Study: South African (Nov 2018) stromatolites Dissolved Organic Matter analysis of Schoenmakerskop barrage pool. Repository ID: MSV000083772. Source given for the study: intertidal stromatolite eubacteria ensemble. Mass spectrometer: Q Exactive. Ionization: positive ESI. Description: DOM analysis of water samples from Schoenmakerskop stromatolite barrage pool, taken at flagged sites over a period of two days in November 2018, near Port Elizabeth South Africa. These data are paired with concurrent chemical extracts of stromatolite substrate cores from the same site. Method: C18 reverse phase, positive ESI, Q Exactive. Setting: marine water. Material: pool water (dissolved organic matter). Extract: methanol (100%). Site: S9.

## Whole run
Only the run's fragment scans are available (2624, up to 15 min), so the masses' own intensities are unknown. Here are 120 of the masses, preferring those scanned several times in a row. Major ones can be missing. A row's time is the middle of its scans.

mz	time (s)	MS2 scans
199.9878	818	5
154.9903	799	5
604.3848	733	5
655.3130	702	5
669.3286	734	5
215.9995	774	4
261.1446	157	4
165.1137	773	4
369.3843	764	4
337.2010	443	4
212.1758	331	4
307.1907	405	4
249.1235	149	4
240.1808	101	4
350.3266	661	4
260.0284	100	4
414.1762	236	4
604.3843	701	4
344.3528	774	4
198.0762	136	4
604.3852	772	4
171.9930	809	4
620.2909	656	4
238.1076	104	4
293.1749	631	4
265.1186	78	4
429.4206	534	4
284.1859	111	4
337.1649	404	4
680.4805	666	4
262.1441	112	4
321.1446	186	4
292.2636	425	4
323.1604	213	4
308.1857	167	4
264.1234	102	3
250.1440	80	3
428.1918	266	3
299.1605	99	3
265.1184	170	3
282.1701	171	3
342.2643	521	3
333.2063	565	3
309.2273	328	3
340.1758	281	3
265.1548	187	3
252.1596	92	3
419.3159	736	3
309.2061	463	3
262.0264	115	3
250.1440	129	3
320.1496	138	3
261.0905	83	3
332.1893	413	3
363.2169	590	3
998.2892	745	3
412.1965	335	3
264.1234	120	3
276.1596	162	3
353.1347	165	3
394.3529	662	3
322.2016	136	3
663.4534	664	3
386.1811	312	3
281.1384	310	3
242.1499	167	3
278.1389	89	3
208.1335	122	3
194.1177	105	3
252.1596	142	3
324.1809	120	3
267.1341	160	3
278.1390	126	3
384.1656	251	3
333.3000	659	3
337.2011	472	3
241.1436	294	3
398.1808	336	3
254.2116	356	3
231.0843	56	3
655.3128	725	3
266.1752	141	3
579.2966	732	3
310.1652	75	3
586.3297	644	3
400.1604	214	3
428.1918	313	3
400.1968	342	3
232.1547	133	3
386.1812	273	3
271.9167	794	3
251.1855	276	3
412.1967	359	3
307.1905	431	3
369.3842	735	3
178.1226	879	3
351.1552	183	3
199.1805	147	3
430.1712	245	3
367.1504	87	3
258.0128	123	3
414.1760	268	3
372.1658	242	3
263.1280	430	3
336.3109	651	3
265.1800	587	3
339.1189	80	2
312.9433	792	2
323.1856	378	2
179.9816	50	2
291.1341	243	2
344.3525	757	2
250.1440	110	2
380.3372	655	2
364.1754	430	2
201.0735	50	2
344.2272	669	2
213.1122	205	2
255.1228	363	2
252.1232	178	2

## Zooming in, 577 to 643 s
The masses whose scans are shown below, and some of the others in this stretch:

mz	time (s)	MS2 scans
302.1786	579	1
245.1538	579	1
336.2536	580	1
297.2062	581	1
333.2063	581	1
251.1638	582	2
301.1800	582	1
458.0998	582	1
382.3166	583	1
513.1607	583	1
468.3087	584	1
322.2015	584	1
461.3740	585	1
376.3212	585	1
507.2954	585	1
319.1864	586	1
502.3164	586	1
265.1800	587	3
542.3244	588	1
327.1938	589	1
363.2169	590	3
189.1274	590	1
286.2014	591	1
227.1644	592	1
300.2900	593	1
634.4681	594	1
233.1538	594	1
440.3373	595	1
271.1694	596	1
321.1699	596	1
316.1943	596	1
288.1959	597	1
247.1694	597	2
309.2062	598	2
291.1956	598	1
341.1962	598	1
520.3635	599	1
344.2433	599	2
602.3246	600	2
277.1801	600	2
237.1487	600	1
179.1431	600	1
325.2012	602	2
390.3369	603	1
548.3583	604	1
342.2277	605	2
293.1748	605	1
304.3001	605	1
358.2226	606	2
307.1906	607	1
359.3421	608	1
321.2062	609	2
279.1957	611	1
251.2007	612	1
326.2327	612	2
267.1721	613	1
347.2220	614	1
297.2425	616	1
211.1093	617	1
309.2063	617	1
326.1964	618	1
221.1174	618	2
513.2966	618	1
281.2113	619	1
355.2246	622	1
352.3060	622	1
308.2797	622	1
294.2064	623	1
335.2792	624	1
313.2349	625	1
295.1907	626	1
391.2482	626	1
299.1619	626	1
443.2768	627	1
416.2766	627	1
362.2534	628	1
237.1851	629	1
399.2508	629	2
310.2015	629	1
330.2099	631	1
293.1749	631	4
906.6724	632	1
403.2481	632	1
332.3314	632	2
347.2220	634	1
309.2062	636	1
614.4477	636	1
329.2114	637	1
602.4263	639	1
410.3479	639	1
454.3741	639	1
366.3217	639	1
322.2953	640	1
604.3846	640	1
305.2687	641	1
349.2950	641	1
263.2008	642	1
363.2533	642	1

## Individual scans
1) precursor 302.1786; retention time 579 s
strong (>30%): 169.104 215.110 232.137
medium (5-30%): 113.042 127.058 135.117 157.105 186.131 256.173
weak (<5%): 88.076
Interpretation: Ion C15H28NO3S+, likely [M+H]+ of C15H27NO3S; structure open. Estimated probability 0.96. Class: Carboxylic acids and derivatives.
Peak assignments: 256.173 C14H26NOS+ (loss of CH2O2); 232.137 C11H22NO2S+ (loss of C4H6O); 215.110 C11H19O2S+ (loss of C4H9NO); 186.131 C10H20NS+; 169.104 C10H17S+; 157.105 C9H17S+; 135.117 C10H15+; 127.058 C7H11S+; 113.042 C6H9S+; 88.076 C4H10NO+

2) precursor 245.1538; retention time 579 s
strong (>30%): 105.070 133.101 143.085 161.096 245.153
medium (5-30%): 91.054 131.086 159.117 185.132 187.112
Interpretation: Composition C16H21O2+; not identified further. Estimated probability 1.00.
Peak assignments: 245.153 C16H21O2+ (precursor); 187.112 C13H15O+ (loss of C3H6O); 185.132 C14H17+ (loss of C2H4O2); 161.096 C11H13O+ (loss of C5H8O); 159.117 C12H15+ (loss of C4H6O2); 143.085 C11H11+; 133.101 C10H13+; 131.086 C10H11+; 105.070 C8H9+; 91.054 C7H7+

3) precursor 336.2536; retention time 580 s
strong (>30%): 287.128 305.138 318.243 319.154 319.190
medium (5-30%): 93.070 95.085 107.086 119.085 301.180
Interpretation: Composition C20H34NO3+; not identified further. Estimated probability 0.98.
Peak assignments: 318.243 C20H32NO2+ (loss of H2O); 119.085 C9H11+; 107.086 C8H11+; 95.085 C7H11+; 93.070 C7H9+

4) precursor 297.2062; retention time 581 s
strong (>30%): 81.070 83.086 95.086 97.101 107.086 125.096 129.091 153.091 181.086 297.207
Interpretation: Best ion formula, uncertain: C17H29O4+. Estimated probability 0.84.
Peak assignments: 297.207 C17H29O4+ (precursor); 181.086 C10H13O3+; 153.091 C9H13O2+; 129.091 C7H13O2+; 125.096 C8H13O+; 107.086 C8H11+; 97.101 C7H13+; 95.086 C7H11+; 83.086 C6H11+; 81.070 C6H9+

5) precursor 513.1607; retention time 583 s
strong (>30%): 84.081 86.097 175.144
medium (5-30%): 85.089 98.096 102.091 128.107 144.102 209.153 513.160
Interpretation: Fragments with one fitting formula: 144.102 C7H14NO2+, 128.107 C7H14NO+, 102.091 C5H12NO+, 98.096 C6H12N+, 86.097 C5H12N+, 84.081 C5H10N+. Possible markers: 86.097 (leucine or isoleucine immonium), 84.081 (lysine or pipecolate immonium).

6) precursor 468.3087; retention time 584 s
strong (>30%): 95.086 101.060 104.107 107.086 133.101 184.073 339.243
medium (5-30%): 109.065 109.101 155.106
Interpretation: Lipid: LPC 14:0 (C22H46NO7P, [M+H]+). Branching and the place of the chain on the backbone are not determined.
Peak assignments: 184.073 C5H15NO4P+; 155.106 C9H15O2+; 133.101 C10H13+; 109.101 C8H13+; 109.065 C7H9O+; 107.086 C8H11+; 104.107 C5H14NO+; 101.060 C5H9O2+; 95.086 C7H11+

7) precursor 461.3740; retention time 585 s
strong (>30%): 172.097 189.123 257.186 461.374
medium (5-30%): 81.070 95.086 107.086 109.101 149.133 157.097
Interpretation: Ion C28H49N2O3+, likely [M+H]+ of C28H48N2O3; structure open. Estimated probability 0.99. Class: Prenol lipids.
Peak assignments: 461.374 C28H49N2O3+ (precursor); 257.186 C13H25N2O3+; 189.123 C8H17N2O3+; 172.097 C8H14NO3+; 157.097 C7H13N2O2+; 149.133 C11H17+; 109.101 C8H13+; 107.086 C8H11+; 95.086 C7H11+; 81.070 C6H9+

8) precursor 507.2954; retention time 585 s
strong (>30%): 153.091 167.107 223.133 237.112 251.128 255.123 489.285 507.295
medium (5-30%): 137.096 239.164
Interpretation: Composition C28H43O8+; not identified further. Estimated probability 1.00. Class: Pyrans.
Peak assignments: 507.295 C28H43O8+ (precursor); 489.285 C28H41O7+ (loss of H2O); 255.123 C13H19O5+; 251.128 C14H19O4+; 239.164 C14H23O3+; 237.112 C13H17O4+; 223.133 C13H19O3+; 167.107 C10H15O2+; 153.091 C9H13O2+; 137.096 C9H13O+

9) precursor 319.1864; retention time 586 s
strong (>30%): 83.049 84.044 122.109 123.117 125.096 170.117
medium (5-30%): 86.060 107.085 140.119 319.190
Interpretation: Level 4: C14H26N2O6 | [M+H]+.
Peak assignments: 319.190 C14H27N2O6+ (precursor); 170.117 C9H16NO2+; 125.096 C8H13O+; 123.117 C9H15+; 107.085 C8H11+; 86.060 C4H8NO+; 84.044 C4H6NO+; 83.049 C5H7O+

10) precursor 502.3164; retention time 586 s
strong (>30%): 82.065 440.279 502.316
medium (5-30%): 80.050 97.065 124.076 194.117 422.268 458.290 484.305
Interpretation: Composition C29H44NO6+; not identified further. Estimated probability 0.98.
Peak assignments: 502.316 C29H44NO6+ (precursor); 484.305 C29H42NO5+ (loss of H2O); 458.290 C27H40NO5+ (loss of C2H4O); 440.279 C27H38NO4+ (loss of C2H6O2); 422.268 C27H36NO3+; 194.117 C11H16NO2+; 124.076 C7H10NO+; 97.065 C6H9O+; 82.065 C5H8N+; 80.050 C5H6N+

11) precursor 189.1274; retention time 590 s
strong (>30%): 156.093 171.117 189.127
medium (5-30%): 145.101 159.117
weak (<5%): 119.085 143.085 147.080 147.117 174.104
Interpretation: Composition C13H17O+; not identified further. Estimated probability 1.00.
Peak assignments: 189.127 C13H17O+ (precursor); 171.117 C13H15+ (loss of H2O); 159.117 C12H15+ (loss of CH2O); 156.093 C12H12+•; 147.117 C11H15+ (loss of C2H2O); 147.080 C10H11O+ (loss of C3H6); 145.101 C11H13+ (loss of C2H4O); 143.085 C11H11+ (loss of C2H6O)

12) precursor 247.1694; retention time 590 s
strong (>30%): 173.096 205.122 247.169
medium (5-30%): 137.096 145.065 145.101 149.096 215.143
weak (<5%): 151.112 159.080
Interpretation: Composition C16H23O2+; not identified further. Estimated probability 1.00.
Peak assignments: 247.169 C16H23O2+ (precursor); 215.143 C15H19O+ (loss of CH4O); 205.122 C13H17O2+ (loss of C3H6); 173.096 C12H13O+ (loss of C4H10O); 159.080 C11H11O+ (loss of C5H12O); 151.112 C10H15O+ (loss of C6H8O); 149.096 C10H13O+ (loss of C6H10O); 145.101 C11H13+; 145.065 C10H9O+; 137.096 C9H13O+

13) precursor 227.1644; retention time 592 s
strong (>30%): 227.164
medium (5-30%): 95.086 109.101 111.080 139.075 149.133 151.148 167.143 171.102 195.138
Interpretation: Ion C13H23O3+, likely [M+H]+ of C13H22O3; structure open. Estimated probability 0.95.
Peak assignments: 227.164 C13H23O3+ (precursor); 195.138 C12H19O2+ (loss of CH4O); 171.102 C9H15O3+ (loss of C4H8); 167.143 C11H19O+ (loss of C2H4O2); 151.148 C11H19+ (loss of C2H4O3); 149.133 C11H17+ (loss of C2H6O3); 139.075 C8H11O2+ (loss of C5H12O); 111.080 C7H11O+; 109.101 C8H13+; 95.086 C7H11+

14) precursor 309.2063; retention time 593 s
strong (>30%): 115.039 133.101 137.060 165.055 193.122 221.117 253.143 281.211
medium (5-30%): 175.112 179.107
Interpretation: Composition C18H29O4+; not identified further. Estimated probability 1.00.
Peak assignments: 281.211 C17H29O3+ (loss of CO); 253.143 C14H21O4+ (loss of C4H8); 221.117 C13H17O3+ (loss of C5H12O); 193.122 C12H17O2+; 179.107 C11H15O2+; 175.112 C12H15O+; 165.055 C9H9O3+; 137.060 C8H9O2+; 133.101 C10H13+; 115.039 C5H7O3+

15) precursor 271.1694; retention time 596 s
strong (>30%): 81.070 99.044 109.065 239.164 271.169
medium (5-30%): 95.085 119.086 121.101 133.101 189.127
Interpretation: Composition C18H23O2+; not identified further. Estimated probability 1.00.
Peak assignments: 271.169 C18H23O2+ (precursor); 189.127 C13H17O+ (loss of C5H6O); 133.101 C10H13+; 121.101 C9H13+; 119.086 C9H11+; 109.065 C7H9O+; 99.044 C5H7O2+; 95.085 C7H11+; 81.070 C6H9+

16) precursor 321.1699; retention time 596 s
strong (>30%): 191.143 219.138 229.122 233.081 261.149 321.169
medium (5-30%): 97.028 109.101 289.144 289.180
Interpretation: Composition C18H25O5+; not identified further. Estimated probability 0.99.
Peak assignments: 321.169 C18H25O5+ (precursor); 289.144 C17H21O4+ (loss of CH4O); 261.149 C16H21O3+ (loss of C2H4O2); 233.081 C13H13O4+ (loss of C5H12O); 229.122 C15H17O2+ (loss of C3H8O3); 219.138 C14H19O2+; 191.143 C13H19O+; 109.101 C8H13+; 97.028 C5H5O2+

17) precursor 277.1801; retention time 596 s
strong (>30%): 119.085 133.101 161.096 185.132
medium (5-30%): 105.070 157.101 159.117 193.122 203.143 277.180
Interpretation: Composition C17H25O3+; not identified further. Estimated probability 1.00.
Peak assignments: 277.180 C17H25O3+ (precursor); 203.143 C14H19O+ (loss of C3H6O2); 193.122 C12H17O2+ (loss of C5H8O); 185.132 C14H17+ (loss of C3H8O3); 161.096 C11H13O+; 159.117 C12H15+; 157.101 C12H13+; 133.101 C10H13+; 119.085 C9H11+; 105.070 C8H9+

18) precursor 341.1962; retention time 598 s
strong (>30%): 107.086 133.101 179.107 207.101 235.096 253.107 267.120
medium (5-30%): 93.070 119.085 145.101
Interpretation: Ion C18H29O6+, likely [M+H]+ of C18H28O6; structure open. Estimated probability 0.81.
Peak assignments: 253.107 C13H17O5+ (loss of C5H12O); 207.101 C12H15O3+; 179.107 C11H15O2+; 145.101 C11H13+; 133.101 C10H13+; 119.085 C9H11+; 107.086 C8H11+; 93.070 C7H9+

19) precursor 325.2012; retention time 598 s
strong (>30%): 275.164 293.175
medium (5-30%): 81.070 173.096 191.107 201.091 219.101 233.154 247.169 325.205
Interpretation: Composition C18H29O5+; not identified further. Estimated probability 1.00.
Peak assignments: 293.175 C17H25O4+ (loss of CH4O); 275.164 C17H23O3+; 247.169 C16H23O2+ (loss of C2H6O3); 233.154 C15H21O2+ (loss of C3H8O3); 191.107 C12H15O2+; 173.096 C12H13O+; 81.070 C6H9+

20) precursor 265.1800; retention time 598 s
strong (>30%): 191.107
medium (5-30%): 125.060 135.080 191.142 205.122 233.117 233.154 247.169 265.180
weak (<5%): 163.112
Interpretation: Composition C16H25O3+; not identified further. Estimated probability 1.00.
Peak assignments: 265.180 C16H25O3+ (precursor); 247.169 C16H23O2+ (loss of H2O); 233.154 C15H21O2+ (loss of CH4O); 205.122 C13H17O2+ (loss of C3H8O); 191.142 C13H19O+ (loss of C3H6O2); 191.107 C12H15O2+ (loss of C4H10O); 163.112 C11H15O+; 135.080 C9H11O+; 125.060 C7H9O2+

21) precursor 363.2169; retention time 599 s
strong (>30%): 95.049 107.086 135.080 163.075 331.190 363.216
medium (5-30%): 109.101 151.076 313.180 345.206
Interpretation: Ion C21H31O5+, likely [M+H]+ of C21H30O5; structure open. Estimated probability 0.85.
Peak assignments: 363.216 C21H31O5+ (precursor); 345.206 C21H29O4+ (loss of H2O); 331.190 C20H27O4+ (loss of CH4O); 313.180 C20H25O3+; 163.075 C10H11O2+; 151.076 C9H11O2+; 135.080 C9H11O+; 109.101 C8H13+; 107.086 C8H11+; 95.049 C6H7O+

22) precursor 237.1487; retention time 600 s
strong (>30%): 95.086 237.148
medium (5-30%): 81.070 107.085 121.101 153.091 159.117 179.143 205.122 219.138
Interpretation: Composition C14H21O3+; not identified further. Estimated probability 1.00.
Peak assignments: 237.148 C14H21O3+ (precursor); 219.138 C14H19O2+ (loss of H2O); 205.122 C13H17O2+ (loss of CH4O); 179.143 C12H19O+ (loss of C2H2O2); 159.117 C12H15+ (loss of C2H6O3); 153.091 C9H13O2+ (loss of C5H8O); 121.101 C9H13+; 107.085 C8H11+; 95.086 C7H11+; 81.070 C6H9+

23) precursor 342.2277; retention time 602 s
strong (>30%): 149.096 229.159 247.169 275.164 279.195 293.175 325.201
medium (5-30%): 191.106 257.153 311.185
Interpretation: Ion C18H32NO5+, likely [M+NH4]+ of C18H28O5; structure open. Estimated probability 0.99.
Peak assignments: 325.201 C18H29O5+ (loss of NH3); 311.185 C17H27O5+ (loss of CH5N); 293.175 C17H25O4+; 279.195 C17H27O3+ (loss of CH5NO2); 275.164 C17H23O3+; 257.153 C17H21O2+; 247.169 C16H23O2+; 229.159 C16H21O+; 149.096 C10H13O+

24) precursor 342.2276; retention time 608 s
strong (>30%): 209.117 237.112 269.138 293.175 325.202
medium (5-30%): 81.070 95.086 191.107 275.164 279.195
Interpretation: Ion C18H32NO5+, likely [M+NH4]+ of C18H28O5; structure open. Estimated probability 0.87.
Peak assignments: 325.202 C18H29O5+ (loss of NH3); 293.175 C17H25O4+; 279.195 C17H27O3+ (loss of CH5NO2); 275.164 C17H23O3+; 269.138 C14H21O5+ (loss of C4H11N); 209.117 C12H17O3+; 95.086 C7H11+; 81.070 C6H9+

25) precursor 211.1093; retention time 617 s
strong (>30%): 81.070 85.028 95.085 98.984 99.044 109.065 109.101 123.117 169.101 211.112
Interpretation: Best ion formula, uncertain: C8H20O4P+. This scan alone may not settle the call.

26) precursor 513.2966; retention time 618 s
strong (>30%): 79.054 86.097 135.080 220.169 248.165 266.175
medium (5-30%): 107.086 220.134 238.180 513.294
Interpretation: Best ion formula, uncertain: C29H41N2O6+. Estimated probability 0.59.
Candidates for C29H40N2O6 [M+H]+, with the chance of each: CC=CCC(O)CC=CNC(=O)C(NC(=O)C=CC#CC(C)=CCC1CC=C(OC)C(=O)O1)C(C)(C)C (0.08); CC=CCC(O)CC=CNC(=O)C(NC(=O)C#CC=CC(C)=CCC1CC=C(OC)C(=O)O1)C(C)(C)C (0.07); CC#CCC(O)CC=CNC(=O)C(NC(=O)C=CC=CC(C)=CCC1CC=C(OC)C(=O)O1)C(C)(C)C (0.05); CC=CCC(O)CC=CNC(=O)C(NC(=O)C=CC#CC=CC(C)C1CC=C(OC)C(=O)O1)C(C)(C)C (0.04); none of these (0.76)
Peak assignments: 513.294 C29H41N2O6+ (precursor); 266.175 C15H24NO3+; 248.165 C15H22NO2+; 238.180 C14H24NO2+; 220.169 C14H22NO+; 220.134 C13H18NO2+; 135.080 C9H11O+; 107.086 C8H11+; 86.097 C5H12N+; 79.054 C6H7+

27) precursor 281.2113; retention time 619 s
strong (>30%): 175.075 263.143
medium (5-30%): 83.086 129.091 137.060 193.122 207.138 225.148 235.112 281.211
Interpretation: Best ion formula, uncertain: C17H29O3+. Some main peaks are unassigned, so the spectrum may be mixed.

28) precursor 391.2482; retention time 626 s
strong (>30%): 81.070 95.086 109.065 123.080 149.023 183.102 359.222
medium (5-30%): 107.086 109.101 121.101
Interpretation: Ion C23H35O5+, likely [M+H]+ of C23H34O5; structure open. Estimated probability 0.84.
Peak assignments: 359.222 C22H31O4+ (loss of CH4O); 183.102 C10H15O3+; 149.023 C8H5O3+; 123.080 C8H11O+; 121.101 C9H13+; 109.101 C8H13+; 109.065 C7H9O+; 107.086 C8H11+; 95.086 C7H11+; 81.070 C6H9+

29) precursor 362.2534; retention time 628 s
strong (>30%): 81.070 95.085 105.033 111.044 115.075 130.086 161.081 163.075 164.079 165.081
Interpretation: Best ion formula, uncertain: C18H36NO6+. This scan alone may not settle the call. Estimated probability 0.87.
Peak assignments: 163.075 C10H11O2+; 161.081 C7H13O4+; 115.075 C6H11O2+; 111.044 C6H7O2+; 105.033 C7H5O+; 95.085 C7H11+; 81.070 C6H9+

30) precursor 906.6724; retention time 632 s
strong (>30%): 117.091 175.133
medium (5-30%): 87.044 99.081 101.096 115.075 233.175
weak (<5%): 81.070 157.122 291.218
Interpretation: [M+NH4]+ of C45H92O16, probably CC(O)COC(C)COC(C)COC(C)COC(C)COC(C)COC(C)COC(C)COC(C)COC(C)COC(C)COC(C)COC(C)COC(C)COC(C)CO. Estimated probability 0.77. Class: Organooxygen compounds.
Candidates for C45H92O16 [M+NH4]+, with the chance of each: CC(O)COC(C)COC(C)COC(C)COC(C)COC(C)COC(C)COC(C)COC(C)COC(C)COC(C)COC(C)COC(C)COC(C)COC(C)CO (0.77); none of these (0.23)
Peak assignments: 233.175 C12H25O4+; 175.133 C9H19O3+; 157.122 C9H17O2+; 117.091 C6H13O2+; 115.075 C6H11O2+; 101.096 C6H13O+; 99.081 C6H11O+; 87.044 C4H7O2+

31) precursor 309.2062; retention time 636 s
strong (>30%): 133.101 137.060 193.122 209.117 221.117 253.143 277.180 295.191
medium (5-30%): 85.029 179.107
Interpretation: Ion C18H29O4+, likely [M+H]+ of C18H28O4; structure open. Estimated probability 0.71.
Peak assignments: 295.191 C17H27O4+ (loss of CH2); 277.180 C17H25O3+ (loss of CH4O); 253.143 C14H21O4+ (loss of C4H8); 221.117 C13H17O3+ (loss of C5H12O); 209.117 C12H17O3+; 193.122 C12H17O2+; 179.107 C11H15O2+; 137.060 C8H9O2+; 133.101 C10H13+; 85.029 C4H5O2+

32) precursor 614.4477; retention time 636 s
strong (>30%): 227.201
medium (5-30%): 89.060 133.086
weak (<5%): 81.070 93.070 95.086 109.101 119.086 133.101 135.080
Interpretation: [M+NH4]+ of C30H60O11; a weak lead is CCCCCCCCCCCC(=O)OCCOCCOCCOCCOCCOCCOCCOCCOCCO or something close to it. Estimated probability 0.58.
Peak assignments: 227.201 C14H27O2+; 133.086 C6H13O3+; 95.086 C7H11+; 89.060 C4H9O2+

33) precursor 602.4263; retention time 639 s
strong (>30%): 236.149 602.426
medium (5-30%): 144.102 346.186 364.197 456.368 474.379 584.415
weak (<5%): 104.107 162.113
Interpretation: Best ion formula, uncertain: C32H60NO9+.
Peak assignments: 602.426 C32H60NO9+ (precursor); 584.415 C32H58NO8+ (loss of H2O); 474.379 C26H52NO6+; 456.368 C26H50NO5+; 364.197 C16H30NO8+; 346.186 C16H28NO7+; 236.149 C10H22NO5+; 162.113 C7H16NO3+; 144.102 C7H14NO2+; 104.107 C5H14NO+

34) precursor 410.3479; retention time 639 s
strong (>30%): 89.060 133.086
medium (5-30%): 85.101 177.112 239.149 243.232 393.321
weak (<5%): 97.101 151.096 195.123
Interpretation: [M+NH4]+ of C21H44O6; a weak lead is 2-[2-[2-[2-(2-undecoxyethoxy)ethoxy]ethoxy]ethoxy]ethanol, CCCCCCCCCCCOCCOCCOCCOCCOCCO or something close to it. Estimated probability 0.66. Class: Organooxygen compounds.
Peak assignments: 393.321 C21H45O6+ (loss of NH3); 239.149 C10H23O6+; 195.123 C8H19O5+; 151.096 C6H15O4+; 85.101 C6H13+

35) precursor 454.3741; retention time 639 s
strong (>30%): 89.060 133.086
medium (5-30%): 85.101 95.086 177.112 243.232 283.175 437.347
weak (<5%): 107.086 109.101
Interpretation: [M+NH4]+ of C23H48O7; a weak lead is CCCCCCCCCCCOCCOCCOCCOCCOCCOCCO or something close to it. Estimated probability 0.64. Class: Organooxygen compounds.
Peak assignments: 437.347 C23H49O7+ (loss of NH3); 283.175 C12H27O7+; 243.232 C15H31O2+; 177.112 C8H17O4+; 133.086 C6H13O3+; 109.101 C8H13+; 107.086 C8H11+; 95.086 C7H11+; 89.060 C4H9O2+; 85.101 C6H13+

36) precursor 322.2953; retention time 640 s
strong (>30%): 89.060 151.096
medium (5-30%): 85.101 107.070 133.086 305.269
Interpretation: [M+NH4]+ of C17H36O4; a weak lead is 2-[2-(2-undecoxyethoxy)ethoxy]ethanol, CCCCCCCCCCCOCCOCCOCCO or something close to it. Estimated probability 0.69. Class: Organooxygen compounds.
Peak assignments: 305.269 C17H37O4+ (loss of NH3); 151.096 C6H15O4+; 107.070 C4H11O3+; 85.101 C6H13+

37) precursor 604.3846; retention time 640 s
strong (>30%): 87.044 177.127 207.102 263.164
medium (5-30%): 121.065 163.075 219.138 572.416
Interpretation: [M+NH4]+ of C34H50O8, probably Cc1cc(CCC(=O)OCCOCCOCCOC(=O)CCc2cc(C)c(O)c(C(C)(C)C)c2)cc(C(C)(C)C)c1O. Estimated probability 0.84. Class: Benzene and substituted derivatives.
Candidates for C34H50O8 [M+NH4]+, with the chance of each: Cc1cc(CCC(=O)OCCOCCOCCOC(=O)CCc2cc(C)c(O)c(C(C)(C)C)c2)cc(C(C)(C)C)c1O (0.84); none of these (0.16)
Peak assignments: 263.164 C16H23O3+ from *CCOC(=O)CCc1cc(C)c(O)c(C(C)(C)C)c1; 219.138 C14H19O2+ from *C(=O)CCc1cc(C)c(O)c(C(C)(C)C)c1; 207.102 C12H15O3+; 177.127 C12H17O+ from *Cc1cc(C)c(O)c(C(C)(C)C)c1; 163.075 C10H11O2+; 121.065 C8H9O+; 87.044 C4H7O2+

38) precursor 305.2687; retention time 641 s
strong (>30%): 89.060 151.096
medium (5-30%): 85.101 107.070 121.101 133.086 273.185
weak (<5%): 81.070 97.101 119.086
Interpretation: Elutes with scan 36, and together they fit one molecule, C17H36O4, as [M+NH4]+ there and [M+H]+ here. [M+H]+ of C17H36O4; a weak lead is 2-[2-(2-undecoxyethoxy)ethoxy]ethanol, CCCCCCCCCCCOCCOCCOCCO or something close to it. Estimated probability 0.68. Class: Organooxygen compounds.
Peak assignments: 151.096 C6H15O4+; 121.101 C9H13+; 119.086 C9H11+; 107.070 C4H11O3+; 97.101 C7H13+; 85.101 C6H13+; 81.070 C6H9+

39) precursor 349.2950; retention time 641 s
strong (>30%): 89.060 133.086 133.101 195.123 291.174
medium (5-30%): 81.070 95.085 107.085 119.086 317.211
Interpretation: Ion C19H41O5+, likely [M+H]+ of C19H40O5; structure open. Estimated probability 0.93. Class: Organooxygen compounds. This scan alone may not settle the call.
Candidates for C19H40O5 [M+H]+, with the chance of each: 2-[2-[2-(2-undecoxyethoxy)ethoxy]ethoxy]ethanol, CCCCCCCCCCCOCCOCCOCCOCCO (0.10); none of these (0.90)
Peak assignments: 195.123 C8H19O5+; 133.101 C10H13+; 119.086 C9H11+; 107.085 C8H11+; 95.085 C7H11+; 81.070 C6H9+

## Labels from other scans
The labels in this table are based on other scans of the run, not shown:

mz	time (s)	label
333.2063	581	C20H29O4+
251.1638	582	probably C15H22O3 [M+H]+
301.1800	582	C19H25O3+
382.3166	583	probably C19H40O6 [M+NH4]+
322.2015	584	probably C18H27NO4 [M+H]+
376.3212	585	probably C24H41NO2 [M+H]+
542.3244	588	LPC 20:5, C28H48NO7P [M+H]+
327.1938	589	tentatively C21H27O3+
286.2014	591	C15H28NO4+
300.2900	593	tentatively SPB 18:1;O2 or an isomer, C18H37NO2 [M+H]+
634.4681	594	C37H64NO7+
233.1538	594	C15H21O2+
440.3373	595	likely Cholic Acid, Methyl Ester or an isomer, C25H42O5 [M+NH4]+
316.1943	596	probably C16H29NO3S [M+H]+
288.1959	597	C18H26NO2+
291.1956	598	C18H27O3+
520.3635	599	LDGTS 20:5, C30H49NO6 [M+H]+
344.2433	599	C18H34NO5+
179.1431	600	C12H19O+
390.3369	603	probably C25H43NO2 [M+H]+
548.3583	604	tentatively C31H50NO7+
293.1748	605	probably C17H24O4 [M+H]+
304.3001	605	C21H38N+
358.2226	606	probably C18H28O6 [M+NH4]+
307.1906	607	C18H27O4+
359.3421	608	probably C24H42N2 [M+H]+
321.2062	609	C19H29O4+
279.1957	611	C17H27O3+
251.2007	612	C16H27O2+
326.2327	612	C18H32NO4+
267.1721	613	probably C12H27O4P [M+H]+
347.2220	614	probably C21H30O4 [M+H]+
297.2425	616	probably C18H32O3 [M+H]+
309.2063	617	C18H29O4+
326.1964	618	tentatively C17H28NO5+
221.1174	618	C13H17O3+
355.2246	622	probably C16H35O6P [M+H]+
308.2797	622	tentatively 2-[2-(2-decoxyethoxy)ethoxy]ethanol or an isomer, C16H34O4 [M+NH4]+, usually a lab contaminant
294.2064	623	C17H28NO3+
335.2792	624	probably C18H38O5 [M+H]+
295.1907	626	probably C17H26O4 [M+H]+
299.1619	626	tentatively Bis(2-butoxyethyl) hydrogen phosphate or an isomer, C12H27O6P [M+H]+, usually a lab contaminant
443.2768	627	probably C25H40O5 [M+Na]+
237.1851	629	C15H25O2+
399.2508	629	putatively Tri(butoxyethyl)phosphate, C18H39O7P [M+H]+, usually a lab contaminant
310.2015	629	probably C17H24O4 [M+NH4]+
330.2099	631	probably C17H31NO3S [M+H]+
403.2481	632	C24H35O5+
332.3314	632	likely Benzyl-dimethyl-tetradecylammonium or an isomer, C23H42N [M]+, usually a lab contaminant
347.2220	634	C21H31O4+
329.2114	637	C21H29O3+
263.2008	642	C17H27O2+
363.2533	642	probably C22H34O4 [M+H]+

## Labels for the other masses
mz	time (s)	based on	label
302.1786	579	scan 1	probably C15H27NO3S [M+H]+
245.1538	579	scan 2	C16H21O2+
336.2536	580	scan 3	C20H34NO3+
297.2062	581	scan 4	tentatively C17H29O4+
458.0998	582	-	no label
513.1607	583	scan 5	no label
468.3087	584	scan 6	LPC 14:0, C22H46NO7P [M+H]+
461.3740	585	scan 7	probably C28H48N2O3 [M+H]+
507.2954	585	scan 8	C28H43O8+
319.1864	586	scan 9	probably C14H26N2O6 [M+H]+
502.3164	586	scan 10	C29H44NO6+
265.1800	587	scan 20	C16H25O3+
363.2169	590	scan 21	probably C21H30O5 [M+H]+
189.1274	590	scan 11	C13H17O+
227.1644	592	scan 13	probably C13H22O3 [M+H]+
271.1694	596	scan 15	C18H23O2+
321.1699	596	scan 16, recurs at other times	C18H25O5+ (perhaps background, or a peak's tail)
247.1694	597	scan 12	C16H23O2+
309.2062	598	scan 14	C18H29O4+
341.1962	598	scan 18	probably C18H28O6 [M+H]+
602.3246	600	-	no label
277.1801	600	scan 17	C17H25O3+
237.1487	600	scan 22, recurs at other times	C14H21O3+ (perhaps background, or a peak's tail)
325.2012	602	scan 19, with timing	probably [M+H]+ of the molecule that gives 342.2277 (C18H28O5)
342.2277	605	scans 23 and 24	probably C18H28O5 [M+NH4]+
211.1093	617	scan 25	tentatively C8H20O4P+
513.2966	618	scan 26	tentatively C29H41N2O6+
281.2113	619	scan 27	tentatively C17H29O3+ (the spectrum may be mixed)
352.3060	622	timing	probably [M+NH4]+ of the molecule that gives 335.2792 (C18H38O5)
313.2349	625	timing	probably [M+Na]+ of the molecule that gives 308.2797 (tentatively 2-[2-(2-decoxyethoxy)ethoxy]ethanol or an isomer), usually a lab contaminant
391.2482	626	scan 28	probably C23H34O5 [M+H]+
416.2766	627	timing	probably [M+NH4]+ of the molecule that gives 399.2508 (putatively Tri(butoxyethyl)phosphate), usually a lab contaminant
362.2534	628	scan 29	tentatively C18H36NO6+
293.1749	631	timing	probably [M+H]+ of the molecule that gives 310.2015 (C17H24O4)
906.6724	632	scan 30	likely CC(O)COC(C)COC(C)COC(C)COC(C)COC(C)COC(C)COC(C)COC(C)COC(C)COC(C)COC(C)COC(C)COC(C)COC(C)CO, C45H92O16 [M+NH4]+, usually a lab contaminant
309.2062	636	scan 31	probably C18H28O4 [M+H]+
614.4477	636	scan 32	tentatively CCCCCCCCCCCC(=O)OCCOCCOCCOCCOCCOCCOCCOCCOCCO or an isomer, C30H60O11 [M+NH4]+, usually a lab contaminant
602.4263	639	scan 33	tentatively C32H60NO9+
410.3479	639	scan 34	tentatively 2-[2-[2-[2-(2-undecoxyethoxy)ethoxy]ethoxy]ethoxy]ethanol or an isomer, C21H44O6 [M+NH4]+, usually a lab contaminant
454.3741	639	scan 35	tentatively CCCCCCCCCCCOCCOCCOCCOCCOCCOCCO or an isomer, C23H48O7 [M+NH4]+, usually a lab contaminant
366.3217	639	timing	probably [M+NH4]+ of the molecule that gives 349.2950 (C19H40O5)
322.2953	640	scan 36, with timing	probably [M+NH4]+ of the molecule that gives 305.2687 (tentatively 2-[2-(2-undecoxyethoxy)ethoxy]ethanol or an isomer), usually a lab contaminant
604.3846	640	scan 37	likely Cc1cc(CCC(=O)OCCOCCOCCOC(=O)CCc2cc(C)c(O)c(C(C)(C)C)c2)cc(C(C)(C)C)c1O, C34H50O8 [M+NH4]+, usually a lab contaminant
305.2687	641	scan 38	tentatively 2-[2-(2-undecoxyethoxy)ethoxy]ethanol or an isomer, C17H36O4 [M+H]+, usually a lab contaminant
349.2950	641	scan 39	probably C19H40O5 [M+H]+

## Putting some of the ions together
- At 605 s, 2 masses probably come from one molecule, C18H28O5: 342.2277 [M+NH4]+ and 325.2012 [M+H]+.
- At 622 s, 2 masses probably come from one molecule, tentatively 2-[2-(2-decoxyethoxy)ethoxy]ethanol or an isomer (C16H34O4), usually a lab contaminant: 308.2797 [M+NH4]+ and 313.2349 [M+Na]+.
- At 624 s, 2 masses probably come from one molecule, C18H38O5: 335.2792 [M+H]+ and 352.3060 [M+NH4]+.
- At 629 s, 2 masses probably come from one molecule, putatively Tri(butoxyethyl)phosphate (C18H39O7P), usually a lab contaminant: 399.2508 [M+H]+ and 416.2766 [M+NH4]+.
- At 629 s, 2 masses probably come from one molecule, C17H24O4: 310.2015 [M+NH4]+ and 293.1749 [M+H]+.
- At 641 s, 2 masses probably come from one molecule, tentatively 2-[2-(2-undecoxyethoxy)ethoxy]ethanol or an isomer (C17H36O4), usually a lab contaminant: 305.2687 [M+H]+ and 322.2953 [M+NH4]+.
- At 641 s, 2 masses probably come from one molecule, C19H40O5: 349.2950 [M+H]+ and 366.3217 [M+NH4]+.